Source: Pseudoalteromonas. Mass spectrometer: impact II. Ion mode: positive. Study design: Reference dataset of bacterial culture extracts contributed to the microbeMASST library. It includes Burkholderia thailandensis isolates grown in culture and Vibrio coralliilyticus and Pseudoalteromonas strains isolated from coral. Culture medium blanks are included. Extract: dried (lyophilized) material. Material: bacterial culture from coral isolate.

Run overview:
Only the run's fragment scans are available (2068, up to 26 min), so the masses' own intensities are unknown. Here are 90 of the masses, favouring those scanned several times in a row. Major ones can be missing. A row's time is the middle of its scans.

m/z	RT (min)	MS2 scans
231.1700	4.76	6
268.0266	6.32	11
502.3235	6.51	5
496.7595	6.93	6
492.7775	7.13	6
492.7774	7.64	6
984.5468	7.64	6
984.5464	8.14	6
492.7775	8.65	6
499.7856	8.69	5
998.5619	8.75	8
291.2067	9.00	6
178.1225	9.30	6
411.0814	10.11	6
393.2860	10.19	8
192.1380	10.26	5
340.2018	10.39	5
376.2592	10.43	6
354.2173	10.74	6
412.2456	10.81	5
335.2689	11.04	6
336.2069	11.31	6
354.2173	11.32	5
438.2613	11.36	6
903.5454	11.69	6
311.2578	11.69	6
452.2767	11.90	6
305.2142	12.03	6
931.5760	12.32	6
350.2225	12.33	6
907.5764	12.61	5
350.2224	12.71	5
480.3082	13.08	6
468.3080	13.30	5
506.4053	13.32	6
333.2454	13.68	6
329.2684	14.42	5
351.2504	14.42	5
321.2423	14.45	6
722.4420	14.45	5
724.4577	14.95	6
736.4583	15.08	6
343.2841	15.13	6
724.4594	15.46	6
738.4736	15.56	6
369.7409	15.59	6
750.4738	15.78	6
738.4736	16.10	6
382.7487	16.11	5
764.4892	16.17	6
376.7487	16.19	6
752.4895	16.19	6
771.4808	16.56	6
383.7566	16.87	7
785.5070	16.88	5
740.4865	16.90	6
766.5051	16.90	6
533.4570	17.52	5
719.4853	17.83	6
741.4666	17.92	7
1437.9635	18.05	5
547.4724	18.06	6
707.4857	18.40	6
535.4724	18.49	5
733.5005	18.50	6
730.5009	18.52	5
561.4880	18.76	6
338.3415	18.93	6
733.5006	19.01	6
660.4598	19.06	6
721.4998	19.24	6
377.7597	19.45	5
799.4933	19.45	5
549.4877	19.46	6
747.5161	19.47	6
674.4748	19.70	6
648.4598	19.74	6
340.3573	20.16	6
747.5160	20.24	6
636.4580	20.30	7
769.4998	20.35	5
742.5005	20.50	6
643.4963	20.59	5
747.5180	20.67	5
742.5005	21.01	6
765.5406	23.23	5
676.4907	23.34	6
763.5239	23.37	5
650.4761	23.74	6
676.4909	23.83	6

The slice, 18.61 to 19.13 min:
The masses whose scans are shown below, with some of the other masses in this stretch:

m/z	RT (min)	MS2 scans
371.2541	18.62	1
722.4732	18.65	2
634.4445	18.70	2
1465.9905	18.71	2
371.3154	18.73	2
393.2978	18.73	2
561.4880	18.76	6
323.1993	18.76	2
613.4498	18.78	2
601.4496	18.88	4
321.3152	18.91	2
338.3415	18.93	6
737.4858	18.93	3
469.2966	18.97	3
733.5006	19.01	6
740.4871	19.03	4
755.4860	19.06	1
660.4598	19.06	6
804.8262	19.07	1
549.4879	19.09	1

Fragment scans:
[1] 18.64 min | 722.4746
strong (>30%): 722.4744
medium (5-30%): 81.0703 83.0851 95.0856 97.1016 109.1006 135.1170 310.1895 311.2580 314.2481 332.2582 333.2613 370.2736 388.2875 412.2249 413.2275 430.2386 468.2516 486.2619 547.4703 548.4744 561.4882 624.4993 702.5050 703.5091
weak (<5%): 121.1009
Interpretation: Precursor loses H3PO4 to 624.4993. Small ions: 135.1170 C10H15+, 121.1009 C9H13+, 109.1006 C8H13+, 97.1016 C7H13+, 95.0856 C7H11+, 83.0851 C6H11+, 81.0703 C6H9+. No confident formula. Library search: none.

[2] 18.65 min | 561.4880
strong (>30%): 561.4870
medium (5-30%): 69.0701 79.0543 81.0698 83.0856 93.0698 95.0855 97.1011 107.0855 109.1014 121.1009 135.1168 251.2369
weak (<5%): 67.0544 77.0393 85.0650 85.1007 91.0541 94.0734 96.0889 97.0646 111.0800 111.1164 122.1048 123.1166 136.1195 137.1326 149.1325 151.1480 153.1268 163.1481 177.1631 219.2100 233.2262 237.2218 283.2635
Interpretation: Composition C36H65O4+; not identified further. Estimated probability 1.00. Likely class: Glycerolipids.
Assigned peaks: 561.4870 C36H65O4+ precursor; 283.2635 C18H35O2+; 251.2369 C17H31O+; 237.2218 C16H29O+; 233.2262 C17H29+; 219.2100 C16H27+; 177.1631 C13H21+; 163.1481 C12H19+; 153.1268 C10H17O+; 151.1480 C11H19+; 149.1325 C11H17+; 137.1326 C10H17+; 135.1168 C10H15+; 123.1166 C9H15+; 121.1009 C9H13+; 111.1164 C8H15+; 111.0800 C7H11O+; 109.1014 C8H13+; 107.0855 C8H11+; 97.1011 C7H13+; 97.0646 C6H9O+; 95.0855 C7H11+; 93.0698 C7H9+; 91.0541 C7H7+; 85.1007 C6H13+; 85.0650 C5H9O+; 83.0856 C6H11+; 81.0698 C6H9+; 79.0543 C6H7+; 77.0393 C6H5+; 69.0701 C5H9+; 67.0544 C5H7+

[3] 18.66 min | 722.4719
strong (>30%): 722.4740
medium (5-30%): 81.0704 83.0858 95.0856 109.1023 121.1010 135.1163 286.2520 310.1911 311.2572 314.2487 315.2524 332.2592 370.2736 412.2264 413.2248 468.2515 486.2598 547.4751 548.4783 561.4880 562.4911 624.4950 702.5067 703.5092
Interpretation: Precursor loses H3PO4 to 624.4950. Small ions: 135.1163 C10H15+, 121.1010 C9H13+, 95.0856 C7H11+, 83.0858 C6H11+, 81.0704 C6H9+. No confident formula. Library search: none.

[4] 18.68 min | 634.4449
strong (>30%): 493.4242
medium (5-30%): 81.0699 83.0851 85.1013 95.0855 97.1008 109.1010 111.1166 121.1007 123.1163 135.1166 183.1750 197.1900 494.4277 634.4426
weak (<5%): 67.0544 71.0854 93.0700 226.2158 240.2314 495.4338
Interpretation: Fragments are those of a phosphatidylethanolamine. Mass fits PE 28:1, C33H64NO8P, as [M+H]+. Only the total of carbons and double bonds is known.
Assigned peaks: 634.4426 C33H65NO8P+ precursor; 493.4242 C31H57O4+ loss of C2H8NO4P; 240.2314 C15H30NO+; 197.1900 C13H25O+; 183.1750 C12H23O+; 135.1166 C10H15+; 123.1163 C9H15+; 121.1007 C9H13+; 111.1166 C8H15+; 109.1010 C8H13+; 97.1008 C7H13+; 95.0855 C7H11+; 85.1013 C6H13+; 83.0851 C6H11+; 81.0699 C6H9+; 71.0854 C5H11+

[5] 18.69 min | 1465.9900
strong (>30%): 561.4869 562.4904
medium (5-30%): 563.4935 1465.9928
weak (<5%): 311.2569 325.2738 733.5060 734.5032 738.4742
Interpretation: Tentative composition C78H147O20P2+. This ion alone may not settle the call. Much of the strong signal is not assigned to this ion.

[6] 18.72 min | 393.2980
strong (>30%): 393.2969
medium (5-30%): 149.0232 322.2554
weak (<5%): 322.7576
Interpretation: Tentative composition C22H42NaO4+. This scan alone may not settle the call.

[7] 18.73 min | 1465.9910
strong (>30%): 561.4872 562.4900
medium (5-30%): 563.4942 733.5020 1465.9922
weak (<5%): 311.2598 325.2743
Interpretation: Tentative composition C78H147O20P2+. This ion alone may not settle the call. Much of the strong signal is not assigned to this ion.

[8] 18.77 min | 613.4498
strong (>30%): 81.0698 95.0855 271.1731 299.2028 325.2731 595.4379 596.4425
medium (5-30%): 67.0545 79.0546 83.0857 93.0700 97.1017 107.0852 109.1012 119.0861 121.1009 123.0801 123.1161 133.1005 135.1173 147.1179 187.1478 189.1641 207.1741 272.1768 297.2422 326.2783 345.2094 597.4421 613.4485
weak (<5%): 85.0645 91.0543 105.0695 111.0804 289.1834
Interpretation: Small ions: 135.1173 C10H15+, 123.0801 C8H11O+, 121.1009 C9H13+, 109.1012 C8H13+, 107.0852 C8H11+, 97.1017 C7H13+, 95.0855 C7H11+, 93.0700 C7H9+, 83.0857 C6H11+, 81.0698 C6H9+, 79.0546 C6H7+, 67.0545 C5H7+. Candidate ion formulas, none certain: C35H65O6S+ 0.13. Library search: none.

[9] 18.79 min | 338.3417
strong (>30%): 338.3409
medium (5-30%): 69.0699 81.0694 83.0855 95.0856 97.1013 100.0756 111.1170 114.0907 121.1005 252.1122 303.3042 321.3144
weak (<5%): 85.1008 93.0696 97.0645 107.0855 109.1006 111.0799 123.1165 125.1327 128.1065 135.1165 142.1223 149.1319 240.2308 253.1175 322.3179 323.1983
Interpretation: A weak lead: FA 22:1 amide, C22H43NO, [M+H]+. Estimated probability 0.52.
Assigned peaks: 338.3409 C22H44NO+ precursor; 321.3144 C22H41O+ loss of NH3; 303.3042 C22H39+ loss of H2O + NH3; 149.1319 C11H17+; 142.1223 C8H16NO+ loss of C14H28; 135.1165 C10H15+; 128.1065 C7H14NO+; 125.1327 C9H17+; 123.1165 C9H15+; 121.1005 C9H13+; 114.0907 C6H12NO+; 111.1170 C8H15+; 111.0799 C7H11O+; 109.1006 C8H13+; 107.0855 C8H11+; 100.0756 C5H10NO+; 97.1013 C7H13+; 97.0645 C6H9O+; 95.0856 C7H11+; 93.0696 C7H9+; 85.1008 C6H13+; 83.0855 C6H11+; 81.0694 C6H9+; 69.0699 C5H9+

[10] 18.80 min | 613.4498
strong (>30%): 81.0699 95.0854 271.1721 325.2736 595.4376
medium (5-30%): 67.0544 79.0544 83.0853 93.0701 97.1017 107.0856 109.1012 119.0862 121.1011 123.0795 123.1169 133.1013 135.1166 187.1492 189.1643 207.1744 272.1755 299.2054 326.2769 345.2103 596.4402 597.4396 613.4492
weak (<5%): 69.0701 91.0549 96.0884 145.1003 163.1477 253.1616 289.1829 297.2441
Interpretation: Small ions: 135.1166 C10H15+, 133.1013 C10H13+, 123.1169 C9H15+, 121.1011 C9H13+, 109.1012 C8H13+, 107.0856 C8H11+, 95.0854 C7H11+, 93.0701 C7H9+, 83.0853 C6H11+, 81.0699 C6H9+, 79.0544 C6H7+, 67.0544 C5H7+. No confident formula. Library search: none.

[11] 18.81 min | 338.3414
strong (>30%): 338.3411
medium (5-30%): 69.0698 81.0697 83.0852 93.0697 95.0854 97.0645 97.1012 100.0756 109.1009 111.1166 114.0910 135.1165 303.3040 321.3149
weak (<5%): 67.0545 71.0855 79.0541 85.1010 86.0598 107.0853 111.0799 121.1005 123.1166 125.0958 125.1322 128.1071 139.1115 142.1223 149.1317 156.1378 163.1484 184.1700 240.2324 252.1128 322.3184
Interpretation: Likely formula C22H43NO ([M+H]+, ion C22H44NO+). Estimated probability 0.96.
Assigned peaks: 338.3411 C22H44NO+ precursor; 321.3149 C22H41O+ loss of NH3; 303.3040 C22H39+ loss of H2O + NH3; 240.2324 C15H30NO+ loss of C7H14; 184.1700 C11H22NO+ loss of C11H22; 163.1484 C12H19+; 156.1378 C9H18NO+ loss of C13H26; 149.1317 C11H17+; 142.1223 C8H16NO+ loss of C14H28; 139.1115 C9H15O+ loss of C13H29N; 135.1165 C10H15+; 128.1071 C7H14NO+; 125.1322 C9H17+; 125.0958 C8H13O+; 123.1166 C9H15+; 121.1005 C9H13+; 114.0910 C6H12NO+; 111.1166 C8H15+; 111.0799 C7H11O+; 109.1009 C8H13+; 107.0853 C8H11+; 100.0756 C5H10NO+; 97.1012 C7H13+; 97.0645 C6H9O+; 95.0854 C7H11+; 93.0697 C7H9+; 86.0598 C4H8NO+; 85.1010 C6H13+; 83.0852 C6H11+; 81.0697 C6H9+; 79.0541 C6H7+; 71.0855 C5H11+; 69.0698 C5H9+; 67.0545 C5H7+

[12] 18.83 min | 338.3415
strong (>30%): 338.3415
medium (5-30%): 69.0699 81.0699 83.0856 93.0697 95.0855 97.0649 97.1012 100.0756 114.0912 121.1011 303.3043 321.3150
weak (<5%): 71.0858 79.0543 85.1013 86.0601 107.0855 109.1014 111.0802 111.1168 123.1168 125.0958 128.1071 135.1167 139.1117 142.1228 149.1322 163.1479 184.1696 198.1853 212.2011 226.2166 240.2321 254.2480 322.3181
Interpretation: Likely formula C22H43NO ([M+H]+, ion C22H44NO+). Estimated probability 0.96.
Assigned peaks: 338.3415 C22H44NO+ precursor; 321.3150 C22H41O+ loss of NH3; 303.3043 C22H39+ loss of H2O + NH3; 254.2480 C16H32NO+ loss of C6H12; 240.2321 C15H30NO+ loss of C7H14; 226.2166 C14H28NO+ loss of C8H16; 212.2011 C13H26NO+ loss of C9H18; 198.1853 C12H24NO+ loss of C10H20; 184.1696 C11H22NO+ loss of C11H22; 163.1479 C12H19+; 149.1322 C11H17+; 142.1228 C8H16NO+ loss of C14H28; 139.1117 C9H15O+ loss of C13H29N; 135.1167 C10H15+; 128.1071 C7H14NO+; 125.0958 C8H13O+; 123.1168 C9H15+; 121.1011 C9H13+; 114.0912 C6H12NO+; 111.1168 C8H15+; 111.0802 C7H11O+; 109.1014 C8H13+; 107.0855 C8H11+; 100.0756 C5H10NO+; 97.1012 C7H13+; 97.0649 C6H9O+; 95.0855 C7H11+; 93.0697 C7H9+; 86.0601 C4H8NO+; 85.1013 C6H13+; 83.0856 C6H11+; 81.0699 C6H9+; 79.0543 C6H7+; 71.0858 C5H11+; 69.0699 C5H9+

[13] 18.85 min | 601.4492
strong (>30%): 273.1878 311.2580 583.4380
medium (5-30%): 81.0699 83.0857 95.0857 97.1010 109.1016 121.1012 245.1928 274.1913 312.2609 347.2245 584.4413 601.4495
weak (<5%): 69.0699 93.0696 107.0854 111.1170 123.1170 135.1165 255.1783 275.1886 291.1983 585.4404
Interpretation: Precursor loses H2O to 583.4380. Small ions: 121.1012 C9H13+, 109.1016 C8H13+, 97.1010 C7H13+, 95.0857 C7H11+, 83.0857 C6H11+, 81.0699 C6H9+. Candidate ion formulas, none certain: C34H65O6S+ 0.30. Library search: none.

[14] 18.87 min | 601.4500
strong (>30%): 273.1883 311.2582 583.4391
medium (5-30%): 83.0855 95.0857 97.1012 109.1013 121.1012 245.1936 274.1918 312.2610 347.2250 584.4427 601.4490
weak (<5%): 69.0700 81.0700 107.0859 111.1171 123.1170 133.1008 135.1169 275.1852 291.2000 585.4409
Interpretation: Precursor loses H2O to 583.4391. Small ions: 121.1012 C9H13+, 109.1013 C8H13+, 97.1012 C7H13+, 95.0857 C7H11+, 83.0855 C6H11+. Candidate ion formulas, none certain: C34H65O6S+ 0.18. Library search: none.

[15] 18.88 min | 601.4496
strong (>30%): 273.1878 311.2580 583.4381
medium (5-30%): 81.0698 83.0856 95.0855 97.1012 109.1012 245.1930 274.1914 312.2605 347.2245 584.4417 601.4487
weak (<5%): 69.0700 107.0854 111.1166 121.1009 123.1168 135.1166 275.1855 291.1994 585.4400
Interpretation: Precursor loses H2O to 583.4381. Small ions: 109.1012 C8H13+, 97.1012 C7H13+, 95.0855 C7H11+, 83.0856 C6H11+, 81.0698 C6H9+. Candidate ion formulas, none certain: C34H65O6S+ 0.41. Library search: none.

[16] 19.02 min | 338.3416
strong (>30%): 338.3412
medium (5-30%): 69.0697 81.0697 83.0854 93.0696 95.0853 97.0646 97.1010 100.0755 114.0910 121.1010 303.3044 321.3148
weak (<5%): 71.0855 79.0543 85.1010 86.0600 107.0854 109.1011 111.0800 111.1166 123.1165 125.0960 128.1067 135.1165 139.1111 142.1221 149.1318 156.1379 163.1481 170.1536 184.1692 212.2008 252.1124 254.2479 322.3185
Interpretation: Likely formula C22H43NO ([M+H]+, ion C22H44NO+). Estimated probability 0.96.
Assigned peaks: 338.3412 C22H44NO+ precursor; 321.3148 C22H41O+ loss of NH3; 303.3044 C22H39+ loss of H2O + NH3; 254.2479 C16H32NO+ loss of C6H12; 212.2008 C13H26NO+ loss of C9H18; 184.1692 C11H22NO+ loss of C11H22; 170.1536 C10H20NO+ loss of C12H24; 163.1481 C12H19+; 156.1379 C9H18NO+ loss of C13H26; 149.1318 C11H17+; 142.1221 C8H16NO+ loss of C14H28; 139.1111 C9H15O+ loss of C13H29N; 135.1165 C10H15+; 128.1067 C7H14NO+; 125.0960 C8H13O+; 123.1165 C9H15+; 121.1010 C9H13+; 114.0910 C6H12NO+; 111.1166 C8H15+; 111.0800 C7H11O+; 109.1011 C8H13+; 107.0854 C8H11+; 100.0755 C5H10NO+; 97.1010 C7H13+; 97.0646 C6H9O+; 95.0853 C7H11+; 93.0696 C7H9+; 86.0600 C4H8NO+; 85.1010 C6H13+; 83.0854 C6H11+; 81.0697 C6H9+; 79.0543 C6H7+; 71.0855 C5H11+; 69.0697 C5H9+

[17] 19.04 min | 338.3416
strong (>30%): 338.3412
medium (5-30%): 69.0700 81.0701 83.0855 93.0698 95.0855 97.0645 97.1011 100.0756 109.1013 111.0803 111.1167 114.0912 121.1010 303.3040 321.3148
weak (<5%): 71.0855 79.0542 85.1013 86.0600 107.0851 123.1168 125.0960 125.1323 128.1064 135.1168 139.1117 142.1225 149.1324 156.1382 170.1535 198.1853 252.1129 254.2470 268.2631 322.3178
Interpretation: Likely formula C22H43NO ([M+H]+, ion C22H44NO+). Estimated probability 0.96.
Assigned peaks: 338.3412 C22H44NO+ precursor; 321.3148 C22H41O+ loss of NH3; 303.3040 C22H39+ loss of H2O + NH3; 268.2631 C17H34NO+ loss of C5H10; 254.2470 C16H32NO+ loss of C6H12; 198.1853 C12H24NO+ loss of C10H20; 170.1535 C10H20NO+ loss of C12H24; 156.1382 C9H18NO+ loss of C13H26; 149.1324 C11H17+; 142.1225 C8H16NO+ loss of C14H28; 139.1117 C9H15O+ loss of C13H29N; 135.1168 C10H15+; 128.1064 C7H14NO+; 125.1323 C9H17+; 125.0960 C8H13O+; 123.1168 C9H15+; 121.1010 C9H13+; 114.0912 C6H12NO+; 111.1167 C8H15+; 111.0803 C7H11O+; 109.1013 C8H13+; 107.0851 C8H11+; 100.0756 C5H10NO+; 97.1011 C7H13+; 97.0645 C6H9O+; 95.0855 C7H11+; 93.0698 C7H9+; 86.0600 C4H8NO+; 85.1013 C6H13+; 83.0855 C6H11+; 81.0701 C6H9+; 79.0542 C6H7+; 71.0855 C5H11+; 69.0700 C5H9+

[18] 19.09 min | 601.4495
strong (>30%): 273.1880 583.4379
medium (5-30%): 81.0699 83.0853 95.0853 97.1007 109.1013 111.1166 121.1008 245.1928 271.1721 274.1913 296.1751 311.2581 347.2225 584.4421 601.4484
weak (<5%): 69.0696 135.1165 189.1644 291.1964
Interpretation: Precursor loses H2O to 583.4379. Small ions: 121.1008 C9H13+, 111.1166 C8H15+, 109.1013 C8H13+, 97.1007 C7H13+, 95.0853 C7H11+, 83.0853 C6H11+, 81.0699 C6H9+. No confident formula. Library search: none.

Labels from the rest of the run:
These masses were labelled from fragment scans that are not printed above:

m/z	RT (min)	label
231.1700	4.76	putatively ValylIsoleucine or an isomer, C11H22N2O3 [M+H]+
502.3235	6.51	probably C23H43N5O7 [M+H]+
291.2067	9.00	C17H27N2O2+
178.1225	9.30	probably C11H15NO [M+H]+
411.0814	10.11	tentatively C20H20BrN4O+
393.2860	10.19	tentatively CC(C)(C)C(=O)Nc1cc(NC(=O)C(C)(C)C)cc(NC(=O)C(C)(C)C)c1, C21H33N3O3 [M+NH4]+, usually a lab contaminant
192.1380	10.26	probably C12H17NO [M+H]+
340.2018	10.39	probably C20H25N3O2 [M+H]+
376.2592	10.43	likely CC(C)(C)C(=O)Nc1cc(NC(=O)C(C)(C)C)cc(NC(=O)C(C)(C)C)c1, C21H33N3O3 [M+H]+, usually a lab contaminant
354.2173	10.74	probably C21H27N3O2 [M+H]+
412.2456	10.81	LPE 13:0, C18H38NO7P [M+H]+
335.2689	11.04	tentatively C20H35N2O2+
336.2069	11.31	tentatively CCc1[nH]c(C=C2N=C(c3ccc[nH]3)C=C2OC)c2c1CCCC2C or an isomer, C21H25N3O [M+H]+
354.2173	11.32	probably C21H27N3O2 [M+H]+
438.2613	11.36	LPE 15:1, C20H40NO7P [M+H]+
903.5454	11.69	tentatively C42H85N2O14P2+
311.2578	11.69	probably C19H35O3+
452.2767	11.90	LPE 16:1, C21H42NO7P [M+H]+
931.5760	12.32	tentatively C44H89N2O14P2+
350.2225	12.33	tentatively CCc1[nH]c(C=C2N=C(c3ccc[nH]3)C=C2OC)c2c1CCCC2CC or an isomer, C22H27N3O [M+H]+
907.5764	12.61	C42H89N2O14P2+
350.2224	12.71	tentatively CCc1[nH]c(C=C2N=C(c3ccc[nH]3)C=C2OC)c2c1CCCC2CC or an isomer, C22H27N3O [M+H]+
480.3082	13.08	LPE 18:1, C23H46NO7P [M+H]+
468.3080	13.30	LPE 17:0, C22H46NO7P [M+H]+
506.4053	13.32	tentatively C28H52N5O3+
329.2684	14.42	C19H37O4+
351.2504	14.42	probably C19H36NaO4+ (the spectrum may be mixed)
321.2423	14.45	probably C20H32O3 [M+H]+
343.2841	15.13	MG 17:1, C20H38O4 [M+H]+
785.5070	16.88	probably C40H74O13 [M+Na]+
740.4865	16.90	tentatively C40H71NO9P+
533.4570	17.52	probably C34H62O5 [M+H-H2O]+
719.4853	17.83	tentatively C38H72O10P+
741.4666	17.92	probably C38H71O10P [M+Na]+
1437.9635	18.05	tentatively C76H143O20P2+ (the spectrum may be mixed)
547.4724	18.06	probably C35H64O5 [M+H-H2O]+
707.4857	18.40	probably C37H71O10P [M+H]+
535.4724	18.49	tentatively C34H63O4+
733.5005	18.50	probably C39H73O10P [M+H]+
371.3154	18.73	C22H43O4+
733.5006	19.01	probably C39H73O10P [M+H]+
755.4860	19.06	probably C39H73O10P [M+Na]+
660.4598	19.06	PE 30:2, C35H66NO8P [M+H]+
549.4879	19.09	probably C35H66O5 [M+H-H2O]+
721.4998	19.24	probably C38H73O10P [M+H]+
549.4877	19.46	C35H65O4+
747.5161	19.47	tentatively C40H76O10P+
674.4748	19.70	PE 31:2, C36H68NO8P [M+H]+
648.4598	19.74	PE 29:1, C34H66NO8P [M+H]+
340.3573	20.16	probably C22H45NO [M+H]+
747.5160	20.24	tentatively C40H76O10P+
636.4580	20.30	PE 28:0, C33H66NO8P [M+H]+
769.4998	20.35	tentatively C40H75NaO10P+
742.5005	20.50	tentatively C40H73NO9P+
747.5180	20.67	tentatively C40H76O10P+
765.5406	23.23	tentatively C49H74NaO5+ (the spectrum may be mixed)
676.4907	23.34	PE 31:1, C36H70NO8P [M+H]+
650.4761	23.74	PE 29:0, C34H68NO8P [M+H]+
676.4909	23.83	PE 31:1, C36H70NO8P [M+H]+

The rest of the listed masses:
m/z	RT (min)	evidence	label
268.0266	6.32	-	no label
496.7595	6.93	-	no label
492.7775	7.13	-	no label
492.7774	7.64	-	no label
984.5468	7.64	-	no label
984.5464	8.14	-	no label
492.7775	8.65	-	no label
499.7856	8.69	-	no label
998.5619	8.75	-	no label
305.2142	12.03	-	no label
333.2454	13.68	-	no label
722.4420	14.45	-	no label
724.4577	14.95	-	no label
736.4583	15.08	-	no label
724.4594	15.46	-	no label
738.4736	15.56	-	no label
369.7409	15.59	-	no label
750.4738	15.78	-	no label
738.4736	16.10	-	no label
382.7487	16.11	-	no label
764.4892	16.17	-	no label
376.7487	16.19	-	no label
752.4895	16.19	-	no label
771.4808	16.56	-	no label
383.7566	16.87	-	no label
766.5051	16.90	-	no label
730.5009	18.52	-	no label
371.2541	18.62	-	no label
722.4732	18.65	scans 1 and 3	no label
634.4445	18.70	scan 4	PE 28:1, C33H64NO8P [M+H]+
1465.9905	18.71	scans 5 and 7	tentatively C78H147O20P2+ (the spectrum may be mixed)
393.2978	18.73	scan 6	tentatively C22H42NaO4+
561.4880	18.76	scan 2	C36H65O4+
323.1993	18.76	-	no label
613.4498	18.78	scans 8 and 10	no label
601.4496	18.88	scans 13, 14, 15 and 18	no label
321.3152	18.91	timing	probably [M+H-NH3]+ of the molecule that gives 338.3415 (tentatively FA 22:1 amide), usually a lab contaminant
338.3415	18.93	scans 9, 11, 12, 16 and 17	tentatively FA 22:1 amide, C22H43NO [M+H]+, usually a lab contaminant
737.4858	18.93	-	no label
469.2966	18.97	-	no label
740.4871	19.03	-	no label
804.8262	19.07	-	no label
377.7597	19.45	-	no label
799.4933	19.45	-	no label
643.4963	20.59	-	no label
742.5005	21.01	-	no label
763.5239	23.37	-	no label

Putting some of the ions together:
- At 18.93 min, 2 masses probably come from one molecule, tentatively FA 22:1 amide (C22H43NO), usually a lab contaminant: 338.3415 [M+H]+ and 321.3152 [M+H-NH3]+.